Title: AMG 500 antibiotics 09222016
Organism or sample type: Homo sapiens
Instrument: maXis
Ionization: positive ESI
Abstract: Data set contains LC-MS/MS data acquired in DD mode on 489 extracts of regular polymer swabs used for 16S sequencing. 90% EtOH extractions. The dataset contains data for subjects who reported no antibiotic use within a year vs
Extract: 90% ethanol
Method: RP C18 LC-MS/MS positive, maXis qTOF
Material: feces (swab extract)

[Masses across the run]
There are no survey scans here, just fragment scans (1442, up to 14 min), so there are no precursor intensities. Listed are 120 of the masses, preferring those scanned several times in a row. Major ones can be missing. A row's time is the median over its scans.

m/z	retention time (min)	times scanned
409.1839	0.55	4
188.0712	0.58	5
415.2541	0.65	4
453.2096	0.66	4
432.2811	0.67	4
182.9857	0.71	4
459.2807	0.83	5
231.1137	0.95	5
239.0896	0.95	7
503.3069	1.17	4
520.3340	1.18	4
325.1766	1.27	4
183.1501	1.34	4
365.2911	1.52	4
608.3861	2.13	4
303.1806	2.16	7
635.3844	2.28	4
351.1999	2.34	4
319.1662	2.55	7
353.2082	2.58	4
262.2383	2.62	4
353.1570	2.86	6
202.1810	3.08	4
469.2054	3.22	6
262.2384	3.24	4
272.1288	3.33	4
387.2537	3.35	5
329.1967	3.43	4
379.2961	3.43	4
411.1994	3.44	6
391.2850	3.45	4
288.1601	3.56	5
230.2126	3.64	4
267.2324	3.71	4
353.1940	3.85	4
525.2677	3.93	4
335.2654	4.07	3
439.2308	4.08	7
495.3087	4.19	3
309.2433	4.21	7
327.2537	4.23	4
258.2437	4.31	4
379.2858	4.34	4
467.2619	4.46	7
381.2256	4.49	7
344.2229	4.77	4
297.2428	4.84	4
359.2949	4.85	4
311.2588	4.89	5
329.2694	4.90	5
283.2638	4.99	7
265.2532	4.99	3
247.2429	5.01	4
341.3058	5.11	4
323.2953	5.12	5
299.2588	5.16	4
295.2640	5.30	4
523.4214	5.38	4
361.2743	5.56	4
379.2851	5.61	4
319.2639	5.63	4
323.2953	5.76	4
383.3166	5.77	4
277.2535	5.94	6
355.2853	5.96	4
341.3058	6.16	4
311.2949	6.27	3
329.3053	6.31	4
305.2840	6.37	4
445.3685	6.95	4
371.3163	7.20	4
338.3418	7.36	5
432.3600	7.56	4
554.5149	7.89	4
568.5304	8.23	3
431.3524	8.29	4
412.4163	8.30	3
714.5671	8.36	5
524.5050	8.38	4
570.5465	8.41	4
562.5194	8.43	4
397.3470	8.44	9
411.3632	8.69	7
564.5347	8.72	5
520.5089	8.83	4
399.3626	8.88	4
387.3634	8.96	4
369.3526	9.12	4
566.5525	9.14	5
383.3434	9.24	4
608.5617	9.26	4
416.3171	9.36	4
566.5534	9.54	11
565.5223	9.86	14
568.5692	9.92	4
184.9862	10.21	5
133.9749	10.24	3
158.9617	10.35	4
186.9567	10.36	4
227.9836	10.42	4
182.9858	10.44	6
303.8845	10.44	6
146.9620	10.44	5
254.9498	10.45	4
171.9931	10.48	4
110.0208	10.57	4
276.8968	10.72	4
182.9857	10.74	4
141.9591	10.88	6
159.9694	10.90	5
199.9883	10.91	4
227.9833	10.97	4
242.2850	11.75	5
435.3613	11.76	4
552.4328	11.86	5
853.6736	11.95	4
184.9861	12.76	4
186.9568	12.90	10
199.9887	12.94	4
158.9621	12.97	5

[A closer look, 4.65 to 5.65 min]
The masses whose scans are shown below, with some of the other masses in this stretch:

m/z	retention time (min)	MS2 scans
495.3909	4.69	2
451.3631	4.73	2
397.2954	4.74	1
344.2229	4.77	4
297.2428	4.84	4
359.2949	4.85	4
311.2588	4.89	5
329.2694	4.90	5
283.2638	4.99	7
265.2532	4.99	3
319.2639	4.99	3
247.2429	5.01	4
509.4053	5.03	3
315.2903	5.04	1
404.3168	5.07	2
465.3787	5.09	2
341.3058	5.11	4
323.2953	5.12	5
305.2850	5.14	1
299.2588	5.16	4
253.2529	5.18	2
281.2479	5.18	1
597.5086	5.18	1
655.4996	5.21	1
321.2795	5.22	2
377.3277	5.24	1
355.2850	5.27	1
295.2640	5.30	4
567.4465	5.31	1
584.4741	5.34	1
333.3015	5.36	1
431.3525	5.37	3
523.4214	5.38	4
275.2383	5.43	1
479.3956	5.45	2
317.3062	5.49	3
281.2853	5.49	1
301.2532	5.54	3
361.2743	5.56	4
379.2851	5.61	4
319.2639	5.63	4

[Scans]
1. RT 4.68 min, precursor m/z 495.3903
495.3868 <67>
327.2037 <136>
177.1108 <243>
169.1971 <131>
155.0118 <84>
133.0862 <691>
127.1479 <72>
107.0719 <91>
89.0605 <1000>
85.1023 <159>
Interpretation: Likely formula C26H54O8 ([M+H]+, ion C26H55O8+). Class: Organooxygen compounds.
Possible structures for C26H54O8 [M+H]+ (probability):
- 0.49 Dodecylheptaglycol, CCCCCCCCCCCCOCCOCCOCCOCCOCCOCCOCCO
- 0.51 other
Fragment ions:
- 85.1023 C6H13+
- 89.0605 C4H9O2+
- 127.1479 C9H19+
- 133.0862 C6H13O3+
- 327.2037 C14H31O8+
- 495.3868 precursor

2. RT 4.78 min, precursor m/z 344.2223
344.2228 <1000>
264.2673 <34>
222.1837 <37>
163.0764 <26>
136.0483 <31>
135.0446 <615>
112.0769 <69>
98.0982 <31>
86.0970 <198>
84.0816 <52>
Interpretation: Level 2: Piperolein B | C21H29NO3 | [M+H]+ | O=C(CCCCCCC=Cc1ccc2c(c1)OCO2)N1CCCCC1. (Benzodioxoles).
Fragment ions:
- 84.0816 C5H10N+ tetrahydropyridinium (piperidine type)
- 86.0970 C5H12N+
- 112.0769 C6H10NO+
- 135.0446 C8H7O2+
- 163.0764 C10H11O2+
- 344.2228 precursor

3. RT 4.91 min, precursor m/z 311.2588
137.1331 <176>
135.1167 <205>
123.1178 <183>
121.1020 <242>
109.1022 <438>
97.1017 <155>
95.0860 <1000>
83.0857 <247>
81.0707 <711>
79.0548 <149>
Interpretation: Composition C19H35O3+; not identified further. Class: Fatty Acyls.
Fragment ions:
- 79.0548 C6H7+
- 81.0707 C6H9+
- 83.0857 C6H11+
- 95.0860 C7H11+
- 97.1017 C7H13+
- 109.1022 C8H13+
- 121.1020 C9H13+
- 123.1178 C9H15+
- 135.1167 C10H15+
- 137.1331 C10H17+

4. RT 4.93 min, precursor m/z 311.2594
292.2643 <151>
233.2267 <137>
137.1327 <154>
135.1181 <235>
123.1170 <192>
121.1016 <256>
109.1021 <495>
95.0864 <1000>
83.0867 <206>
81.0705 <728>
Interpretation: Composition C19H35O3+; not identified further. Class: Fatty Acyls.
Fragment ions:
- 81.0705 C6H9+
- 83.0867 C6H11+
- 95.0864 C7H11+
- 109.1021 C8H13+
- 121.1016 C9H13+
- 123.1170 C9H15+
- 135.1181 C10H15+
- 137.1327 C10H17+
- 233.2267 C17H29+

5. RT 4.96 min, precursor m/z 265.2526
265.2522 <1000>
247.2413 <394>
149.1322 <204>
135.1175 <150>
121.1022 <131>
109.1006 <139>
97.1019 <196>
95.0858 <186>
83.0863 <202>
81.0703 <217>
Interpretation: Composition C18H33O+; not identified further. Class: Fatty Acyls.
Fragment ions:
- 81.0703 C6H9+
- 83.0863 C6H11+
- 95.0858 C7H11+
- 97.1019 C7H13+
- 109.1006 C8H13+
- 121.1022 C9H13+
- 135.1175 C10H15+
- 149.1322 C11H17+
- 247.2413 C18H31+
- 265.2522 precursor

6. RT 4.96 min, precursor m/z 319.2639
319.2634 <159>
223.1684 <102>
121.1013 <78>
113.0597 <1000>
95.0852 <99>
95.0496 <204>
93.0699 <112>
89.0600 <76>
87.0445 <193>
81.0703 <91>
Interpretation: Composition C21H35O2+; not identified further.
Fragment ions:
- 81.0703 C6H9+
- 87.0445 C4H7O2+
- 93.0699 C7H9+
- 95.0496 C6H7O+
- 95.0852 C7H11+
- 113.0597 C6H9O2+
- 121.1013 C9H13+
- 319.2634 precursor

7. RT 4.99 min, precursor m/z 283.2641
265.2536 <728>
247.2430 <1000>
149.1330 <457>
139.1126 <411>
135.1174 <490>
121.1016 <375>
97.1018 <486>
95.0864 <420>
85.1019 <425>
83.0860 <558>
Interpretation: Composition C18H35O2+; not identified further.
Fragment ions:
- 83.0860 C6H11+
- 85.1019 C6H13+
- 95.0864 C7H11+
- 97.1018 C7H13+
- 121.1016 C9H13+
- 135.1174 C10H15+
- 139.1126 C9H15O+
- 149.1330 C11H17+
- 247.2430 C18H31+
- 265.2536 C18H33O+

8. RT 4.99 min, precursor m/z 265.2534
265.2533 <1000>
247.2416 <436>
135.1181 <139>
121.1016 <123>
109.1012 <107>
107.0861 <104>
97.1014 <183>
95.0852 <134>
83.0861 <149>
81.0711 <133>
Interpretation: Composition C18H33O+; not identified further.
Fragment ions:
- 81.0711 C6H9+
- 83.0861 C6H11+
- 95.0852 C7H11+
- 97.1014 C7H13+
- 107.0861 C8H11+
- 109.1012 C8H13+
- 121.1016 C9H13+
- 135.1181 C10H15+
- 247.2416 C18H31+
- 265.2533 precursor

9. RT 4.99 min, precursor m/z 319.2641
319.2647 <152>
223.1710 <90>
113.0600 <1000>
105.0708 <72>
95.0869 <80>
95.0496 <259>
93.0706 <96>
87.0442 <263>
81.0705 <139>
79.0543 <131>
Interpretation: Composition C21H35O2+; not identified further.
Fragment ions:
- 79.0543 C6H7+
- 81.0705 C6H9+
- 87.0442 C4H7O2+
- 93.0706 C7H9+
- 95.0496 C6H7O+
- 105.0708 C8H9+
- 113.0600 C6H9O2+
- 223.1710 C14H23O2+
- 319.2647 precursor

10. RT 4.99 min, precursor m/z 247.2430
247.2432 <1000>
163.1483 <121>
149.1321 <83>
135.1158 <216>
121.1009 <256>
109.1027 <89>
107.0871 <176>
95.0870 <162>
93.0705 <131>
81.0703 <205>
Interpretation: Composition C18H31+; not identified further.
Fragment ions:
- 81.0703 C6H9+
- 93.0705 C7H9+
- 121.1009 C9H13+
- 149.1321 C11H17+
- 163.1483 C12H19+
- 247.2432 precursor

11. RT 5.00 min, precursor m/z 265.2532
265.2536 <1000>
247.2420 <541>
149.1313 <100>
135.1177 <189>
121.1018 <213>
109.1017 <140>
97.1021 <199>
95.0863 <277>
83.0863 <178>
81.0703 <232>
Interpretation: Composition C18H33O+; not identified further. Class: Fatty Acyls.
Fragment ions:
- 81.0703 C6H9+
- 83.0863 C6H11+
- 95.0863 C7H11+
- 97.1021 C7H13+
- 109.1017 C8H13+
- 121.1018 C9H13+
- 135.1177 C10H15+
- 247.2420 C18H31+
- 265.2536 precursor

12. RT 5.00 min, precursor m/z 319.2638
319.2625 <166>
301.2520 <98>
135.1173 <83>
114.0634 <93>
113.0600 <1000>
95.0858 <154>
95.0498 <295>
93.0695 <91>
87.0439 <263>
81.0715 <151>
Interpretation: Composition C21H35O2+; not identified further.
Fragment ions:
- 87.0439 C4H7O2+
- 93.0695 C7H9+
- 95.0498 C6H7O+
- 95.0858 C7H11+
- 113.0600 C6H9O2+
- 135.1173 C10H15+
- 301.2520 C21H33O+
- 319.2625 precursor

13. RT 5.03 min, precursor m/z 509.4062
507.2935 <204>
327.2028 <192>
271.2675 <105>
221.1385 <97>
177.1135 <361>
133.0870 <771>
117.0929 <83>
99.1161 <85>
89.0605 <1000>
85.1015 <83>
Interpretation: Likely formula C27H56O8 ([M+H]+, ion C27H57O8+).
Possible structures for C27H56O8 [M+H]+ (probability):
- 0.13 CCCCCCCCCCCCCOCCOCCOCCOCCOCCOCCOCCO
- 0.09 CC(C)CCCCCCCCCCOCCOCCOCCOCCOCCOCCOCCO
- 0.78 other
Fragment ions:
- 85.1015 C6H13+
- 327.2028 C14H31O8+

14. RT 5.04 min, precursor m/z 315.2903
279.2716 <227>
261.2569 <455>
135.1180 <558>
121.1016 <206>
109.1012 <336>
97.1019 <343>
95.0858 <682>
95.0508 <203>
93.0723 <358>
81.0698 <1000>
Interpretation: Composition C19H39O3+; not identified further.
Fragment ions:
- 81.0698 C6H9+
- 95.0858 C7H11+
- 97.1019 C7H13+
- 109.1012 C8H13+
- 121.1016 C9H13+
- 135.1180 C10H15+
- 261.2569 C19H33+

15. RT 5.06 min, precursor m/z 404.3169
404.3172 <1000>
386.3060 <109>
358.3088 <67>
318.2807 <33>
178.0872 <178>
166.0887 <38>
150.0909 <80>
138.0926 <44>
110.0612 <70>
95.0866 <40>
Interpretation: Composition C25H42NO3+; not identified further.
Possible structures for C25H41NO3 [M+H]+ (probability):
- 0.14 CC(=O)C1CCC2C3CCC4CC(O)C(N5CCOCC5)CC4(C)C3CCC12C
- 0.03 COCC12CCC(C)(O)CC1CCC1C3CCC(C4(C)C=CON4)C3(C)CCC12
- 0.83 other
Fragment ions:
- 95.0866 C7H11+
- 110.0612 C6H8NO+
- 138.0926 C8H12NO+
- 150.0909 C9H12NO+
- 178.0872 C10H12NO2+
- 318.2807 C21H36NO+
- 386.3060 C25H40NO2+
- 404.3172 precursor

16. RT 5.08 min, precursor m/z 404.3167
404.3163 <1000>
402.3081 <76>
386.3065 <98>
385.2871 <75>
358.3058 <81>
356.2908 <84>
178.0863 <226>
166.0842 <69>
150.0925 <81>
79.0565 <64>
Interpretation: Composition C25H42NO3+; not identified further.

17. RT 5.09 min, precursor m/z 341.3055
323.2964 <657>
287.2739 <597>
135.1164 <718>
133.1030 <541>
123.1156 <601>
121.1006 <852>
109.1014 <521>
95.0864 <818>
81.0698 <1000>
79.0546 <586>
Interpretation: Likely formula C21H40O3 ([M+H]+, ion C21H41O3+).
Fragment ions:
- 79.0546 C6H7+
- 81.0698 C6H9+
- 95.0864 C7H11+
- 109.1014 C8H13+
- 121.1006 C9H13+
- 135.1164 C10H15+
- 287.2739 C21H35+
- 323.2964 C21H39O2+

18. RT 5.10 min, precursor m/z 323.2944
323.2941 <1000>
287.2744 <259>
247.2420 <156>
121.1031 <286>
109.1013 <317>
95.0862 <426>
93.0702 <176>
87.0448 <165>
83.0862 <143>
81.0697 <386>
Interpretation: Appears at about the same time as scan 17, and the two masses fit one molecule, C21H40O3, as [M+H]+ there and [M+H-H2O]+ here. The ion is then C21H39O2+.
Fragment ions:
- 81.0697 C6H9+
- 83.0862 C6H11+
- 87.0448 C4H7O2+
- 93.0702 C7H9+
- 95.0862 C7H11+
- 109.1013 C8H13+
- 247.2420 C18H31+
- 287.2744 C21H35+
- 323.2941 precursor

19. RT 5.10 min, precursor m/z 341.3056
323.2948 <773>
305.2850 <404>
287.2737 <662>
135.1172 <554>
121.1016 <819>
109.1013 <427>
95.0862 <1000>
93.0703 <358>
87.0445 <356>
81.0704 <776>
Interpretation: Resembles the [M+H]+ spectrum of MG 18:2 (m/z 355.2843); the precursor differs by +H2 -O. That gives C21H40O3 ([M+H]+). Treat the relationship as a lead only.
Fragment ions:
- 81.0704 C6H9+
- 93.0703 C7H9+
- 95.0862 C7H11+
- 109.1013 C8H13+
- 121.1016 C9H13+
- 135.1172 C10H15+
- 323.2948 C21H39O2+

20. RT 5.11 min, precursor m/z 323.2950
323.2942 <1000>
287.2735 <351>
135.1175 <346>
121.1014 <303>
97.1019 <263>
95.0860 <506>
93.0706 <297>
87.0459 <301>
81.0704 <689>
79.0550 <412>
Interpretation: Elutes with scan 17, and the two masses fit one molecule, C21H40O3, as [M+H]+ there and [M+H-H2O]+ here. That would make the ion C21H39O2+.
Fragment ions:
- 79.0550 C6H7+
- 81.0704 C6H9+
- 93.0706 C7H9+
- 95.0860 C7H11+
- 97.1019 C7H13+
- 121.1014 C9H13+
- 135.1175 C10H15+
- 287.2735 C21H35+
- 323.2942 precursor

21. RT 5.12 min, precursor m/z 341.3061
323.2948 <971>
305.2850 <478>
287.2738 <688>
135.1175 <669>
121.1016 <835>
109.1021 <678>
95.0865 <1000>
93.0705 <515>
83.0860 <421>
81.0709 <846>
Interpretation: Likely formula C21H40O3 ([M+H]+, ion C21H41O3+).
Possible structures for C21H40O3 [M+H]+ (probability):
- 0.27 henicosa-12,15-diene-1,2,4-triol, CCCCCC=CCC=CCCCCCCCC(O)CC(O)CO
- 0.05 henicosa-12,15-diene-1,2,3-triol, CCCCCC=CCC=CCCCCCCCCC(O)C(O)CO
- 0.68 other
Fragment ions:
- 81.0709 C6H9+
- 83.0860 C6H11+
- 93.0705 C7H9+
- 95.0865 C7H11+
- 109.1021 C8H13+
- 121.1016 C9H13+
- 135.1175 C10H15+
- 287.2738 C21H35+
- 305.2850 C21H37O+
- 323.2948 C21H39O2+

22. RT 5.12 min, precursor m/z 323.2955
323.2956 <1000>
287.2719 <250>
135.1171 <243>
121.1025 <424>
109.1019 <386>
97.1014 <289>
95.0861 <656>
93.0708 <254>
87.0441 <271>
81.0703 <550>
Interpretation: Comes out with scan 17, and the two masses fit one molecule, C21H40O3, as [M+H]+ there and [M+H-H2O]+ here. The ion is then C21H39O2+.
Fragment ions:
- 81.0703 C6H9+
- 87.0441 C4H7O2+
- 93.0708 C7H9+
- 95.0861 C7H11+
- 97.1014 C7H13+
- 109.1019 C8H13+
- 121.1025 C9H13+
- 135.1171 C10H15+
- 323.2956 precursor

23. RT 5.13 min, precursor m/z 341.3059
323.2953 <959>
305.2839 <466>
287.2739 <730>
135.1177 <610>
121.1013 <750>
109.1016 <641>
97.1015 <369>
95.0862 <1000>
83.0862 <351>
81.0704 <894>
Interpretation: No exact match. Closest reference: MG 18:2 ([M+H]+ 355.2843), shifted by -13.9793 (+H2 -O). Ion C21H41O3+, neutral C21H40O3. Treat the relationship as a lead only.
Fragment ions:
- 81.0704 C6H9+
- 83.0862 C6H11+
- 95.0862 C7H11+
- 97.1015 C7H13+
- 109.1016 C8H13+
- 121.1013 C9H13+
- 135.1177 C10H15+
- 323.2953 C21H39O2+

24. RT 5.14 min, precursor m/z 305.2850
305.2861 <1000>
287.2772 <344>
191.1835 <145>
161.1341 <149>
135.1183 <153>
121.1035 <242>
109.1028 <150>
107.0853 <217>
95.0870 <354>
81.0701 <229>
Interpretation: Comes out with scan 17, and together they fit one molecule, C21H40O3, as [M+H]+ there and [M+H-2H2O]+ here. That would make the ion C21H37O+.

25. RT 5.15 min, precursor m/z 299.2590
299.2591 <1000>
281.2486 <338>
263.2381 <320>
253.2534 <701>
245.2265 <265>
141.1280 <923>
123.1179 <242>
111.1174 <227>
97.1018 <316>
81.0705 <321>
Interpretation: Composition C18H35O3+; not identified further. Class: Fatty Acyls.
Fragment ions:
- 81.0705 C6H9+
- 97.1018 C7H13+
- 111.1174 C8H15+
- 123.1179 C9H15+
- 141.1280 C9H17O+
- 245.2265 C18H29+
- 253.2534 C17H33O+
- 263.2381 C18H31O+
- 281.2486 C18H33O2+
- 299.2591 precursor

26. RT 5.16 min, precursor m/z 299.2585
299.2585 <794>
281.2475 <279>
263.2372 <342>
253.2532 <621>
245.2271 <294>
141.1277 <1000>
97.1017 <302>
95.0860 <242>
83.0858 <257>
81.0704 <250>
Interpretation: Composition C18H35O3+; not identified further. Class: Fatty Acyls.
Fragment ions:
- 81.0704 C6H9+
- 83.0858 C6H11+
- 95.0860 C7H11+
- 97.1017 C7H13+
- 141.1277 C9H17O+
- 245.2271 C18H29+
- 253.2532 C17H33O+
- 263.2372 C18H31O+
- 281.2475 C18H33O2+
- 299.2585 precursor

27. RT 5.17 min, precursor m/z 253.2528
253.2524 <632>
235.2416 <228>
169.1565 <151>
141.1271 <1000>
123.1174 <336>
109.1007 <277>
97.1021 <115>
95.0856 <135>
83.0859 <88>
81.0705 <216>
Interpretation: Composition C17H33O+; not identified further.
Fragment ions:
- 81.0705 C6H9+
- 83.0859 C6H11+
- 95.0856 C7H11+
- 97.1021 C7H13+
- 109.1007 C8H13+
- 123.1174 C9H15+
- 141.1271 C9H17O+
- 235.2416 C17H31+
- 253.2524 precursor

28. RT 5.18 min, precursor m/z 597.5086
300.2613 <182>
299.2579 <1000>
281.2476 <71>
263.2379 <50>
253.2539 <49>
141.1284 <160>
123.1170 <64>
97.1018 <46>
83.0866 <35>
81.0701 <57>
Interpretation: Composition C36H69O6+; not identified further. Class: Fatty Acyls.
Fragment ions:
- 81.0701 C6H9+
- 97.1018 C7H13+
- 123.1170 C9H15+
- 141.1284 C9H17O+
- 253.2539 C17H33O+
- 263.2379 C18H31O+
- 281.2476 C18H33O2+
- 299.2579 C18H35O3+

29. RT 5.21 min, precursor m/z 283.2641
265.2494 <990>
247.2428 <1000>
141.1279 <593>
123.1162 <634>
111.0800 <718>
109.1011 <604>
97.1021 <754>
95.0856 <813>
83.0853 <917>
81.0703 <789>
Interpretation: Composition C18H35O2+; not identified further.
Fragment ions:
- 81.0703 C6H9+
- 83.0853 C6H11+
- 95.0856 C7H11+
- 97.1021 C7H13+
- 109.1011 C8H13+
- 111.0800 C7H11O+
- 123.1162 C9H15+
- 141.1279 C9H17O+
- 247.2428 C18H31+

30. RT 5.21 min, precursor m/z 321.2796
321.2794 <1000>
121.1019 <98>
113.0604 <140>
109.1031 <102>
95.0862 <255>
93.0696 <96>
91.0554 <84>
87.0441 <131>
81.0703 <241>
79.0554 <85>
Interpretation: Composition C21H37O2+; not identified further.
Fragment ions:
- 79.0554 C6H7+
- 81.0703 C6H9+
- 87.0441 C4H7O2+
- 91.0554 C7H7+
- 93.0696 C7H9+
- 95.0862 C7H11+
- 113.0604 C6H9O2+
- 121.1019 C9H13+
- 321.2794 precursor

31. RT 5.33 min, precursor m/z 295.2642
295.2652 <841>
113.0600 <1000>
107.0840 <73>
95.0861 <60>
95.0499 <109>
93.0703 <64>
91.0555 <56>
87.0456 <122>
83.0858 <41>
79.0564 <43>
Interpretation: Composition C19H35O2+; not identified further.
Possible structures for C19H34O2 [M+H]+ (probability):
- 0.13 tridecyl (2E,4E)-hexa-2,4-dienoate, CC=CC=CC(=O)OCCCCCCCCCCCCC
- 0.87 other
Fragment ions:
- 83.0858 C6H11+
- 91.0555 C7H7+
- 93.0703 C7H9+
- 95.0499 C6H7O+
- 95.0861 C7H11+
- 113.0600 C6H9O2+
- 295.2652 precursor

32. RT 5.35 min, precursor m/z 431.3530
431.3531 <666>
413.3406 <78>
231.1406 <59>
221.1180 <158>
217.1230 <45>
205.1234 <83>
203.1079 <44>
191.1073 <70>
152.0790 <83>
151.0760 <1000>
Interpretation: Composition C28H47O3+; not identified further. Class: Prenol lipids.
Fragment ions:
- 151.0760 C9H11O2+
- 191.1073 C12H15O2+
- 203.1079 C13H15O2+
- 205.1234 C13H17O2+
- 217.1230 C14H17O2+
- 221.1180 C13H17O3+
- 413.3406 C28H45O2+
- 431.3531 precursor

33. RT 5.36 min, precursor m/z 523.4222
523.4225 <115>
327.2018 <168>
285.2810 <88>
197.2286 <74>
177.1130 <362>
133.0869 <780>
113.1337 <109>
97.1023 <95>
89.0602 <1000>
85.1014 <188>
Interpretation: Likely formula C28H58O8 ([M+H]+, ion C28H59O8+). Class: Organooxygen compounds.
Possible structures for C28H58O8 [M+H]+ (probability):
- 0.45 CCCCCCCCCCCCCCOCCOCCOCCOCCOCCOCCOCCO
- 0.55 other
Fragment ions:
- 85.1014 C6H13+
- 97.1023 C7H13+
- 113.1337 C8H17+
- 285.2810 C18H37O2+
- 327.2018 C14H31O8+

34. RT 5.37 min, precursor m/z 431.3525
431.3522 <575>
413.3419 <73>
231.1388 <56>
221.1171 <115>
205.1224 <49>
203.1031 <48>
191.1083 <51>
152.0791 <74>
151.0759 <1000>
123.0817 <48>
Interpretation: Composition C28H47O3+; not identified further. Class: Prenol lipids.
Fragment ions:
- 123.0817 C8H11O+
- 151.0759 C9H11O2+
- 191.1083 C12H15O2+
- 205.1224 C13H17O2+
- 221.1171 C13H17O3+
- 231.1388 C15H19O2+
- 413.3419 C28H45O2+
- 431.3522 precursor

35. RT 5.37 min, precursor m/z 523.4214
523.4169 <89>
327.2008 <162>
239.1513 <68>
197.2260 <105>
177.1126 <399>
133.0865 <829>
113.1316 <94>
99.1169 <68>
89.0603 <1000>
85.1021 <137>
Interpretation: Likely formula C28H58O8 ([M+H]+, ion C28H59O8+). Class: Organooxygen compounds.
Possible structures for C28H58O8 [M+H]+ (probability):
- 0.45 CCCCCCCCCCCCCCOCCOCCOCCOCCOCCOCCOCCO
- 0.55 other
Fragment ions:
- 85.1021 C6H13+
- 99.1169 C7H15+
- 197.2260 C14H29+
- 327.2008 C14H31O8+
- 523.4169 precursor

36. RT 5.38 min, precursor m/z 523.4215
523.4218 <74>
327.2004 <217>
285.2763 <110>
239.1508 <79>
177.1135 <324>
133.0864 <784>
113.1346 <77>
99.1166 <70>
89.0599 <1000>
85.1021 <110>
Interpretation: Likely formula C28H58O8 ([M+H]+, ion C28H59O8+). Class: Organooxygen compounds.
Possible structures for C28H58O8 [M+H]+ (probability):
- 0.45 CCCCCCCCCCCCCCOCCOCCOCCOCCOCCOCCOCCO
- 0.55 other
Fragment ions:
- 85.1021 C6H13+
- 99.1166 C7H15+
- 239.1508 C10H23O6+
- 327.2004 C14H31O8+
- 523.4218 precursor

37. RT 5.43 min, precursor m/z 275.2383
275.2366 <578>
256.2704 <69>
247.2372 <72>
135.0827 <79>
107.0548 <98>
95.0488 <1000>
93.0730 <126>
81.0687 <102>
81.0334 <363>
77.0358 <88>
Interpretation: Tentative composition C19H31O+. This scan alone may not settle the call.
Possible structures for C19H30O [M+H]+ (probability):
- 0.38 Androstenol, CC12C=CCC1C1CCC3CC(O)CCC3(C)C1CC2
- 0.09 CC12CCC3C(CCC4CC=CCC43C)C1CCC2O
- 0.03 CC12CCCC1C1CCC3CC(=O)CCC3(C)C1CC2
- 0.50 other
Fragment ions:
- 81.0334 C5H5O+
- 95.0488 C6H7O+
- 275.2366 precursor

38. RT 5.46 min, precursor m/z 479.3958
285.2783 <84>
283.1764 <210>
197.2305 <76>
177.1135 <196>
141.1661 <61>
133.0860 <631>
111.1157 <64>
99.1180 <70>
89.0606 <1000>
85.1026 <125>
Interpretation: Likely formula C26H54O7 ([M+H]+, ion C26H55O7+). Class: Organooxygen compounds.
Possible structures for C26H54O7 [M+H]+ (probability):
- 0.47 3,6,9,12,15,18-Hexaoxadotriacontan-1-ol, CCCCCCCCCCCCCCOCCOCCOCCOCCOCCOCCO
- 0.53 other
Fragment ions:
- 99.1180 C7H15+
- 283.1764 C12H27O7+
- 285.2783 C18H37O2+

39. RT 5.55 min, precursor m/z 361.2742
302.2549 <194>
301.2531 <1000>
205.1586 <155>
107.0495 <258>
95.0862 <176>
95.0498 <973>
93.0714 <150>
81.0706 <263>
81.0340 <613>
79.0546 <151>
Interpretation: Tentative composition C23H37O3+.
Fragment ions:
- 79.0546 C6H7+
- 81.0340 C5H5O+
- 81.0706 C6H9+
- 95.0498 C6H7O+
- 95.0862 C7H11+
- 107.0495 C7H7O+
- 205.1586 C14H21O+
- 301.2531 C21H33O+

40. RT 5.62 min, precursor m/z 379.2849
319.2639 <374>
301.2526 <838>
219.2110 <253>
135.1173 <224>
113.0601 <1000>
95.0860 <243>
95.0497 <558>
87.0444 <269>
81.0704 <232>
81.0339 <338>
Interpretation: [M+H]+ of C23H38O4; a weak lead is Persenone A, CCCCCC=CCC=CCCCCCC=CC(=O)CC(O)COC(C)=O or something close to it.
Fragment ions:
- 81.0339 C5H5O+
- 81.0704 C6H9+
- 87.0444 C4H7O2+
- 95.0497 C6H7O+
- 95.0860 C7H11+
- 113.0601 C6H9O2+
- 135.1173 C10H15+
- 219.2110 C16H27+
- 301.2526 C21H33O+
- 319.2639 C21H35O2+

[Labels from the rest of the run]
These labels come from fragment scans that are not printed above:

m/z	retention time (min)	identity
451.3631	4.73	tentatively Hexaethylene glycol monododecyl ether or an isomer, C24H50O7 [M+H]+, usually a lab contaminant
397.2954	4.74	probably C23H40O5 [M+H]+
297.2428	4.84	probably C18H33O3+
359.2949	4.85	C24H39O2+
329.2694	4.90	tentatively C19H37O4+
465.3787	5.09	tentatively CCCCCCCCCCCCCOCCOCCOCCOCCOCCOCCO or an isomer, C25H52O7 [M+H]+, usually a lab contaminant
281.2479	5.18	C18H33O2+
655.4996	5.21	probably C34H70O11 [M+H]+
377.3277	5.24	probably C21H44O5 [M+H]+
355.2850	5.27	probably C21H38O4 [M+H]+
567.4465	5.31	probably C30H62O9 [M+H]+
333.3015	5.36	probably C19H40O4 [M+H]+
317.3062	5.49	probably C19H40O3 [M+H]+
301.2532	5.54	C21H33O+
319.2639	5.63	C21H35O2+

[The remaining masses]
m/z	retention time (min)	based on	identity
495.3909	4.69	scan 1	probably C26H54O8 [M+H]+
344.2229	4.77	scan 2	putatively Piperolein B, C21H29NO3 [M+H]+
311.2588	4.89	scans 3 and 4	C19H35O3+
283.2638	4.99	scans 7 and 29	C18H35O2+
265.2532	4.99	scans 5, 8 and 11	C18H33O+
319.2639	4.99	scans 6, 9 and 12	C21H35O2+
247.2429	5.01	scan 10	C18H31+
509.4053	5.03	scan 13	probably C27H56O8 [M+H]+
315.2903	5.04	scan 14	C19H39O3+
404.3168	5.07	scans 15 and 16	C25H42NO3+
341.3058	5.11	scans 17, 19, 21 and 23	probably C21H40O3 [M+H]+
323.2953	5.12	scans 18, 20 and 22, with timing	probably [M+H-H2O]+ of the molecule that gives 341.3058 (C21H40O3)
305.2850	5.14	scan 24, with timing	probably [M+H-2H2O]+ of the molecule that gives 341.3058 (C21H40O3)
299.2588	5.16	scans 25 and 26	C18H35O3+
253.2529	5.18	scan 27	C17H33O+
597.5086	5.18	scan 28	C36H69O6+
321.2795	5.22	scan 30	C21H37O2+
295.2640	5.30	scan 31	C19H35O2+, in a PEG-type series, so probably a contaminant
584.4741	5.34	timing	probably [M+NH4]+ of the molecule that gives 567.4465 (C30H62O9)
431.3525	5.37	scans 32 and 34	C28H47O3+
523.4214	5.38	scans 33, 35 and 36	probably C28H58O8 [M+H]+
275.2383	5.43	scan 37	tentatively C19H31O+
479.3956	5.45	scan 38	probably C26H54O7 [M+H]+
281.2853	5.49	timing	probably [M+H-2H2O]+ of the molecule that gives 317.3062 (C19H40O3)
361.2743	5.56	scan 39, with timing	probably [M+H-H2O]+ of the molecule that gives 379.2851 (tentatively Persenone A or an isomer)
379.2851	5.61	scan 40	tentatively Persenone A or an isomer, C23H38O4 [M+H]+

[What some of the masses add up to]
- At 5.11 min, 3 masses probably come from one molecule, C21H40O3: 341.3058 [M+H]+, 323.2953 [M+H-H2O]+ and 305.2850 [M+H-2H2O]+.
- At 5.31 min, 2 masses probably come from one molecule, C30H62O9: 567.4465 [M+H]+ and 584.4741 [M+NH4]+.
- At 5.49 min, 2 masses probably come from one molecule, C19H40O3: 317.3062 [M+H]+ and 281.2853 [M+H-2H2O]+.
- At 5.61 min, 2 masses probably come from one molecule, tentatively Persenone A or an isomer (C23H38O4): 379.2851 [M+H]+ and 361.2743 [M+H-H2O]+.